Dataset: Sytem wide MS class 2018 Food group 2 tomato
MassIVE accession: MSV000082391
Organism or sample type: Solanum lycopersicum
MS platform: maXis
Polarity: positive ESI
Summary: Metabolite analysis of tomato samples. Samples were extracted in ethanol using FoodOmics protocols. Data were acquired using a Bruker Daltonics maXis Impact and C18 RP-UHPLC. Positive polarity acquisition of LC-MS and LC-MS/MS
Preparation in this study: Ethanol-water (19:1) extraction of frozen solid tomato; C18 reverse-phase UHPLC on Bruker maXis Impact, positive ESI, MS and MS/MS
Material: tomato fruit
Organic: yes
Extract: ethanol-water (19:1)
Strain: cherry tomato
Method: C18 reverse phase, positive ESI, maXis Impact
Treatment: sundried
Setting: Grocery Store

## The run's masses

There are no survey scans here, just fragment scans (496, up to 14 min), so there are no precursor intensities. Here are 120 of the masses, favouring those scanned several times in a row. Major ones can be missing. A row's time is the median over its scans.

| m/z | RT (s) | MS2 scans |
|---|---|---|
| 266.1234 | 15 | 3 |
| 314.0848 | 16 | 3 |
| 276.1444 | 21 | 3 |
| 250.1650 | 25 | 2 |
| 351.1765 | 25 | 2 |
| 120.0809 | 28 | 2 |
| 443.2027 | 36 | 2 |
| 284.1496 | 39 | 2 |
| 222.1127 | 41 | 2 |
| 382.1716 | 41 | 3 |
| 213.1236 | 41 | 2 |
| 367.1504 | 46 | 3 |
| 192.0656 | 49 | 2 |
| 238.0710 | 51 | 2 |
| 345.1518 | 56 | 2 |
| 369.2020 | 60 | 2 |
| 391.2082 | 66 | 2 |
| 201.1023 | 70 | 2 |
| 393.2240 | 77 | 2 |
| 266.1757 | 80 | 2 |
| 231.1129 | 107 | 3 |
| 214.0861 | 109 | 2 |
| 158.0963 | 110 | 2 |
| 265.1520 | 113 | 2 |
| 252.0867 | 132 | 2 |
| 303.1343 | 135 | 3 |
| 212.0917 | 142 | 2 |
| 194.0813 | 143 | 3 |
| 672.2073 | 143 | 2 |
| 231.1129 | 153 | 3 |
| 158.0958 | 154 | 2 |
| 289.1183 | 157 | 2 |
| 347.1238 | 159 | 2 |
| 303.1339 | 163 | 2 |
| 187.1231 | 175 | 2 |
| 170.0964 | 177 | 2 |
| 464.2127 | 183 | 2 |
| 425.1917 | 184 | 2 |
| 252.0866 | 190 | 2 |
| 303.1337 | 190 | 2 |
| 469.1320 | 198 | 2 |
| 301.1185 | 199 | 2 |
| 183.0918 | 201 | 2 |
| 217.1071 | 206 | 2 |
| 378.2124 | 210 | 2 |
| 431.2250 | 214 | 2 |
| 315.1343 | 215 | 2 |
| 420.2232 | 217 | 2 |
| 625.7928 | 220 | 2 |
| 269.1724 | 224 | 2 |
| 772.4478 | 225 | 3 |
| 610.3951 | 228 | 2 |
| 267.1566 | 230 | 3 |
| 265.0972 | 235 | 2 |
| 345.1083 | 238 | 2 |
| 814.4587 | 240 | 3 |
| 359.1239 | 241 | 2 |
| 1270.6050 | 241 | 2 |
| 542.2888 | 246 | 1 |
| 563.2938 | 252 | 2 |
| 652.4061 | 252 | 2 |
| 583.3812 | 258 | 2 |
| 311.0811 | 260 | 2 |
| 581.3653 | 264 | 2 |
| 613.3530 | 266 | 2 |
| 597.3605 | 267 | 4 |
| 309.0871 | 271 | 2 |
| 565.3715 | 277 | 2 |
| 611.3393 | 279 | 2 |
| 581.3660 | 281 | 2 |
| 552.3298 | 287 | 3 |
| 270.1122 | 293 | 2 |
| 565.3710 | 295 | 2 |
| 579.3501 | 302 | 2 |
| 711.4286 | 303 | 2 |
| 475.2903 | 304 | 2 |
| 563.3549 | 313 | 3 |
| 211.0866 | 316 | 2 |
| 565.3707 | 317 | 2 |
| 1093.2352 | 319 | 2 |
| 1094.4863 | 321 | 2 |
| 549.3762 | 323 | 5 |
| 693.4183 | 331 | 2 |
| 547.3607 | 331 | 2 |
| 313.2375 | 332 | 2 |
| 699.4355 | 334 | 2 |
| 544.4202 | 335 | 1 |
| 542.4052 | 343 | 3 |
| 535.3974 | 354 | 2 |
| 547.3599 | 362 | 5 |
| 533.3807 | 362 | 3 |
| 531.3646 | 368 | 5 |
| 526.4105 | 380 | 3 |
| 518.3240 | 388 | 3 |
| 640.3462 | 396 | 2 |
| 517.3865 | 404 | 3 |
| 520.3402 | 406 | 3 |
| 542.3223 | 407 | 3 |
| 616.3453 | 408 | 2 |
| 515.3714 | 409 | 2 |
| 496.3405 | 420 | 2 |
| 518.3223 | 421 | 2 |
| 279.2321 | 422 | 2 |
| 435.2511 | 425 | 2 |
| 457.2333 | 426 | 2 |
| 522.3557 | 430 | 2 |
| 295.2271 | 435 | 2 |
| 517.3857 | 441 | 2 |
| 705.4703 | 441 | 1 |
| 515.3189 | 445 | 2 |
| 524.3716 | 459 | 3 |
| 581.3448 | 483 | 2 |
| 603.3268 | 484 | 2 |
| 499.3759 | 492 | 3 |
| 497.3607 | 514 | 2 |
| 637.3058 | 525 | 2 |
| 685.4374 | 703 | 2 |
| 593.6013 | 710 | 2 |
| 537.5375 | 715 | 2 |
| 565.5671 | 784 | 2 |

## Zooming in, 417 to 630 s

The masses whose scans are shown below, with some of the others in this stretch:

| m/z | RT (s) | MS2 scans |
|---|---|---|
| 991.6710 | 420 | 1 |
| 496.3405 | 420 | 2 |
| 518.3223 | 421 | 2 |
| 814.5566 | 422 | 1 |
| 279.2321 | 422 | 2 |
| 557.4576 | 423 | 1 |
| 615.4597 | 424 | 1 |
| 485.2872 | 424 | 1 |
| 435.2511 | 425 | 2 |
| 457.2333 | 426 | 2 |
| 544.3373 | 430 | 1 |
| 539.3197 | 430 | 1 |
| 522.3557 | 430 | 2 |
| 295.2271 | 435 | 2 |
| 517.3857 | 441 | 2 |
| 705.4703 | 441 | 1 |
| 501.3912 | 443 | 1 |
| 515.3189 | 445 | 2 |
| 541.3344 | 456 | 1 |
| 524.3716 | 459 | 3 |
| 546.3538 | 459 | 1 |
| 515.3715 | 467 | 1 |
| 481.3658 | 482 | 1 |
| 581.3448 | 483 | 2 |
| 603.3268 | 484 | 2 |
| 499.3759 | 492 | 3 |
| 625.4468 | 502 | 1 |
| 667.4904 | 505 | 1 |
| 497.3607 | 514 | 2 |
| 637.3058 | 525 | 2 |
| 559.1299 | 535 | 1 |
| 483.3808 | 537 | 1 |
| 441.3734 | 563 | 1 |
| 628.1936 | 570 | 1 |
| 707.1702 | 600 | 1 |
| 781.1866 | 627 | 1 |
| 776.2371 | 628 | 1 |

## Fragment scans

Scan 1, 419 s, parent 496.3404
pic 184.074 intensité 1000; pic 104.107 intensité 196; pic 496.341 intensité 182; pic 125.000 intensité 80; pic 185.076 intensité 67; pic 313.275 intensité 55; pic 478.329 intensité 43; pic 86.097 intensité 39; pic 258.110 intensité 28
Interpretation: lysophosphatidylcholine; LPC 16:0; C24H50NO7P; [M+H]+. The spectrum gives chain length, not branching or attachment site.
Peak assignments:
104.107 = C5H14NO+
125.000 = C2H6O4P+
184.074 = C5H15NO4P+
313.275 = C19H37O3+
478.329 = C24H49NO6P+ (loss of H2O)
496.341 = C24H51NO7P+ (precursor)

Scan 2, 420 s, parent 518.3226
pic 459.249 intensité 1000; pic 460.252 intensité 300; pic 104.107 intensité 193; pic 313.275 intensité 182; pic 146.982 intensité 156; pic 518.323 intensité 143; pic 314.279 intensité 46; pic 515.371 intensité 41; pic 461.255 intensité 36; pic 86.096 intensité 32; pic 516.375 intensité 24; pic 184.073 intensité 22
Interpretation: Elutes with scan 1, and the two masses fit one molecule, C24H50NO7P, as [M+H]+ there and [M+Na]+ here. So this ion is probably C24H50NNaO7P+.
Peak assignments:
104.107 = C5H14NO+
146.982 = C2H5NaO4P+
313.275 = C19H37O3+
459.249 = C21H41NaO7P+ (loss of C3H9N)
518.323 = C24H50NNaO7P+ (precursor)

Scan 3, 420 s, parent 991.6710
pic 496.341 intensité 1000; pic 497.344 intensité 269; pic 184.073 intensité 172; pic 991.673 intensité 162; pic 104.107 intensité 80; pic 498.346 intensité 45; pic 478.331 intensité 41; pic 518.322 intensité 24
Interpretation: Comes out with scan 1, and together they fit one molecule, C24H50NO7P, as [M+H]+ there and [2M+H]+ here. That would make the ion C48H101N2O14P2+.
Peak assignments:
104.107 = C5H14NO+
184.073 = C5H15NO4P+
991.673 = C48H101N2O14P2+ (precursor)

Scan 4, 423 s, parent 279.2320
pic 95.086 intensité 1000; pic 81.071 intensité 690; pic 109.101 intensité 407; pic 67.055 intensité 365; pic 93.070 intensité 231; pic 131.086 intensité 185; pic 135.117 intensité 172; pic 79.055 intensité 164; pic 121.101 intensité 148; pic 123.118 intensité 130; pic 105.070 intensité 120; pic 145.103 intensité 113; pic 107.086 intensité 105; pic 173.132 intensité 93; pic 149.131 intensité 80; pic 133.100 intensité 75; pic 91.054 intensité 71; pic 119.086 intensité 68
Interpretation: Ion formula C18H31O2+; adduct and structure open. (p = 1.00). Likely class: Fatty Acyls.
Peak assignments:
79.055 = C6H7+
81.071 = C6H9+
91.054 = C7H7+
93.070 = C7H9+
95.086 = C7H11+
105.070 = C8H9+
107.086 = C8H11+
109.101 = C8H13+
119.086 = C9H11+
121.101 = C9H13+
123.118 = C9H15+
131.086 = C10H11+
133.100 = C10H13+
135.117 = C10H15+

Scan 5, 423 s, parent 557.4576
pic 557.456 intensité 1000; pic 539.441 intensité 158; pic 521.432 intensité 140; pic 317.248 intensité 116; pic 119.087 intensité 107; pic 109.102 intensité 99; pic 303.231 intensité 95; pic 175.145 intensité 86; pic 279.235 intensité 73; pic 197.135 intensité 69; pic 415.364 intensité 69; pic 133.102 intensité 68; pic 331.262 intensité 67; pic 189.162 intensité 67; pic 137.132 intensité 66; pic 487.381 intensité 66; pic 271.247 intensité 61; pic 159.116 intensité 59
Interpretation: Best ion formula, uncertain: C36H61O4+. This ion alone may not settle the call.

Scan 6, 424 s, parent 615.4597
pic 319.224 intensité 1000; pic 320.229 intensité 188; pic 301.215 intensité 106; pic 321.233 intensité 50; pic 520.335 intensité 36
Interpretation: Ion formula C36H64NaO6+; adduct and structure open. (p = 0.96). Likely class: Fatty Acyls.
Peak assignments:
301.215 = C18H30NaO2+
319.224 = C18H32NaO3+

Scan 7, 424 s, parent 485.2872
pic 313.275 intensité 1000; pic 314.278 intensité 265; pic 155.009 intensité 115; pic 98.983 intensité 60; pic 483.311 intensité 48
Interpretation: Probably LPG 16:0, C22H45O9P, as [M+H]+. (p = 0.80).
Peak assignments:
313.275 = C19H37O3+

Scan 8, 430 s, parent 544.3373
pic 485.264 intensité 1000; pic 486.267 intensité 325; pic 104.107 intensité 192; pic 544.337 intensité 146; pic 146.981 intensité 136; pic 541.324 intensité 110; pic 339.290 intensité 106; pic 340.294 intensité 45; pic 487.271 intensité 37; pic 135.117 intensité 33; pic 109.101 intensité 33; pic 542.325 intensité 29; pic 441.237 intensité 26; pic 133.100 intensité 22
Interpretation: Likely formula C26H52NO7P ([M+Na]+, ion C26H52NNaO7P+). (p = 0.98). Likely class: Glycerophospholipids.
Peak assignments:
104.107 = C5H14NO+
339.290 = C21H39O3+
485.264 = C23H43NaO7P+ (loss of C3H9N)
544.337 = C26H52NNaO7P+ (precursor)

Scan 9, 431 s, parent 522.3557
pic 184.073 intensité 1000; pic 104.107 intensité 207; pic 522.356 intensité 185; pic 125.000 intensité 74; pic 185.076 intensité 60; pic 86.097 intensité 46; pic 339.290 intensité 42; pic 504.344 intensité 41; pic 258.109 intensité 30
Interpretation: Comes out with scan 8, and the two masses fit one molecule, C26H52NO7P, as [M+Na]+ there and [M+H]+ here. LPC 18:1, C26H52NO7P, [M+H]+; lysophosphatidylcholine by its class-specific fragments. The chain is known only by its carbons and double bonds.
Peak assignments:
86.097 = C5H12N+
104.107 = C5H14NO+
125.000 = C2H6O4P+
184.073 = C5H15NO4P+
339.290 = C21H39O3+
504.344 = C26H51NO6P+ (loss of H2O)
522.356 = C26H53NO7P+ (precursor)

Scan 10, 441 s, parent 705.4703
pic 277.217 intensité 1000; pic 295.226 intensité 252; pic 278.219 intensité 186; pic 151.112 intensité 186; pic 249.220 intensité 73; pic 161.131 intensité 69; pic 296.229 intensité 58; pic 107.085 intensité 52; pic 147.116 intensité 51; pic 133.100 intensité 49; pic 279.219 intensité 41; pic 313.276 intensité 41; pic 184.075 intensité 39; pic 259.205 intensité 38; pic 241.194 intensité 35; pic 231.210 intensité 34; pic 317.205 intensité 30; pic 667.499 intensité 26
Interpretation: Low-mass fragments fit 151.112 C10H15O+, 147.116 C11H15+.

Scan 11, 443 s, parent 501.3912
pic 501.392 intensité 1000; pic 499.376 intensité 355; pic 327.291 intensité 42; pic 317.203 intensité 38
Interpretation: Best ion formula, uncertain: C30H54NaO4+.

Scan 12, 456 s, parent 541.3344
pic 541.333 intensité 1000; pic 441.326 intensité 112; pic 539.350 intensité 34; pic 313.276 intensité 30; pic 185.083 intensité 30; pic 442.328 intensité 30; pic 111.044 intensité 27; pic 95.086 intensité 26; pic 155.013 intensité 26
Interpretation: Low-mass fragments fit 111.044 C6H7O2+, 95.086 C7H11+.

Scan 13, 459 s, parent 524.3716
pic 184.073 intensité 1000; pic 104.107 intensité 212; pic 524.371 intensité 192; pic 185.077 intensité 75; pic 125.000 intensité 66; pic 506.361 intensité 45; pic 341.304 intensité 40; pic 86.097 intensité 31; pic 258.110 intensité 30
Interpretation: Lipid: LPC 18:0 (C26H54NO7P, [M+H]+).
Peak assignments:
104.107 = C5H14NO+
125.000 = C2H6O4P+
184.073 = C5H15NO4P+
341.304 = C21H41O3+
506.361 = C26H53NO6P+ (loss of H2O)
524.371 = C26H55NO7P+ (precursor)

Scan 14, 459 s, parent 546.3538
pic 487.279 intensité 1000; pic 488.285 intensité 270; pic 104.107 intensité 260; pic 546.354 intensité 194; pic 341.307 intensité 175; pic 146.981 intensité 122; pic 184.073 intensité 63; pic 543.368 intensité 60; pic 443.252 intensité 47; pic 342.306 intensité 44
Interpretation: Elutes with scan 13, and the two masses fit one molecule, C26H54NO7P, as [M+H]+ there and [M+Na]+ here. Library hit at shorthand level: LPC 18:0 | C26H54NO7P | [M+Na]+. Class: lysophosphatidylcholine.
Peak assignments:
104.107 = C5H14NO+
146.981 = C2H5NaO4P+
341.307 = C24H39N+•
443.252 = C21H41NaO6P+
487.279 = C23H45NaO7P+ (loss of C3H9N)
546.354 = C26H54NNaO7P+ (precursor)

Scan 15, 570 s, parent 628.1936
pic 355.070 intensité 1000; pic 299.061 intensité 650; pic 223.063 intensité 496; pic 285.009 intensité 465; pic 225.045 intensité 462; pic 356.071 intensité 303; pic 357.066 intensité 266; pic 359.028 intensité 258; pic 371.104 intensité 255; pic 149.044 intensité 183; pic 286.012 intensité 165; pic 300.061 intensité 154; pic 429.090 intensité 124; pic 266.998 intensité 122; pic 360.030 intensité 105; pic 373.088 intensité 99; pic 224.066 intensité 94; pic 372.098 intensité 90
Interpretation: Likely siloxane background ion. (p = 0.95)

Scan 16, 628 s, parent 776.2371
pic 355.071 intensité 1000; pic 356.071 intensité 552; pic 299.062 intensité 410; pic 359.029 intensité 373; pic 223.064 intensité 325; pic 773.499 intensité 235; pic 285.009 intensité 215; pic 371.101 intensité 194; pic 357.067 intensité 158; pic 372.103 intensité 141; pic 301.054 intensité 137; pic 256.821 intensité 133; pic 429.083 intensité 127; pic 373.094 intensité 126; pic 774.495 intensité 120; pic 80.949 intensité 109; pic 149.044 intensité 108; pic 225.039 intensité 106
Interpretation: Likely siloxane background ion. (p = 0.95)

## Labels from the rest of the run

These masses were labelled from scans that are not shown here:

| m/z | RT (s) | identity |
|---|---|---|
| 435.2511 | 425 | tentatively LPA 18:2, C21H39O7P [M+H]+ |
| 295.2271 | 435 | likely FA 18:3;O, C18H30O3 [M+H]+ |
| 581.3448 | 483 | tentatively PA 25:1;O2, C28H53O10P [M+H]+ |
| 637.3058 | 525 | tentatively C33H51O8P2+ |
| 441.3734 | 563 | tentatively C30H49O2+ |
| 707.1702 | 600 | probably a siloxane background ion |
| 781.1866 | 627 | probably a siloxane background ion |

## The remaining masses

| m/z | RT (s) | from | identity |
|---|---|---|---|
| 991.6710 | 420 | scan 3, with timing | probably [2M+H]+ of the molecule that gives 496.3405 (LPC 16:0) |
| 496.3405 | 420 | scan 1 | LPC 16:0, C24H50NO7P [M+H]+ |
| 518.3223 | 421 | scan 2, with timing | probably [M+Na]+ of the molecule that gives 496.3405 (LPC 16:0) |
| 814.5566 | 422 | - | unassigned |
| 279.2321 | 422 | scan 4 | C18H31O2+ |
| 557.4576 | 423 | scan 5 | tentatively C36H61O4+ |
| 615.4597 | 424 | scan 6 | C36H64NaO6+ |
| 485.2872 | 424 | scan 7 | likely LPG 16:0, C22H45O9P [M+H]+ |
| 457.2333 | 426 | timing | probably [M+Na]+ of the molecule that gives 435.2511 (tentatively LPA 18:2) |
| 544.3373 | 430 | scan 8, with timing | probably [M+Na]+ of the molecule that gives 522.3557 (LPC 18:1) |
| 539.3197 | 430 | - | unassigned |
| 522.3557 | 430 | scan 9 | LPC 18:1, C26H52NO7P [M+H]+ |
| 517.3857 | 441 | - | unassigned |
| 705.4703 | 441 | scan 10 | unassigned |
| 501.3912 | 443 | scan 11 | tentatively C30H54NaO4+ |
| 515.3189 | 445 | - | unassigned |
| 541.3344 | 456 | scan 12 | unassigned |
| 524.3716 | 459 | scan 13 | LPC 18:0, C26H54NO7P [M+H]+ |
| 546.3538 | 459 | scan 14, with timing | probably [M+Na]+ of the molecule that gives 524.3716 (LPC 18:0) |
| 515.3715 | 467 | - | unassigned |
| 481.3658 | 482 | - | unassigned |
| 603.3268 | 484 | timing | probably [M+Na]+ of the molecule that gives 581.3448 (tentatively PA 25:1;O2) |
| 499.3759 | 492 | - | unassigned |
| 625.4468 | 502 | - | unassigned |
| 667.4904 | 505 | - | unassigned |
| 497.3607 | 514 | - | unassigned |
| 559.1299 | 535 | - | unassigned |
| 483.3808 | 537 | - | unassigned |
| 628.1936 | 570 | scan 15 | probably a siloxane background ion |
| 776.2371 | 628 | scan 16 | probably a siloxane background ion |

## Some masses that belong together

- At 420 s, 3 masses probably come from one molecule, LPC 16:0 (C24H50NO7P): 496.3405 [M+H]+, 518.3223 [M+Na]+ and 991.6710 [2M+H]+.
- At 425 s, 2 masses probably come from one molecule, tentatively LPA 18:2 (C21H39O7P): 435.2511 [M+H]+ and 457.2333 [M+Na]+.
- At 430 s, 2 masses probably come from one molecule, LPC 18:1 (C26H52NO7P): 522.3557 [M+H]+ and 544.3373 [M+Na]+.
- At 459 s, 2 masses probably come from one molecule, LPC 18:0 (C26H54NO7P): 524.3716 [M+H]+ and 546.3538 [M+Na]+.
- At 483 s, 2 masses probably come from one molecule, tentatively PA 25:1;O2 (C28H53O10P): 581.3448 [M+H]+ and 603.3268 [M+Na]+.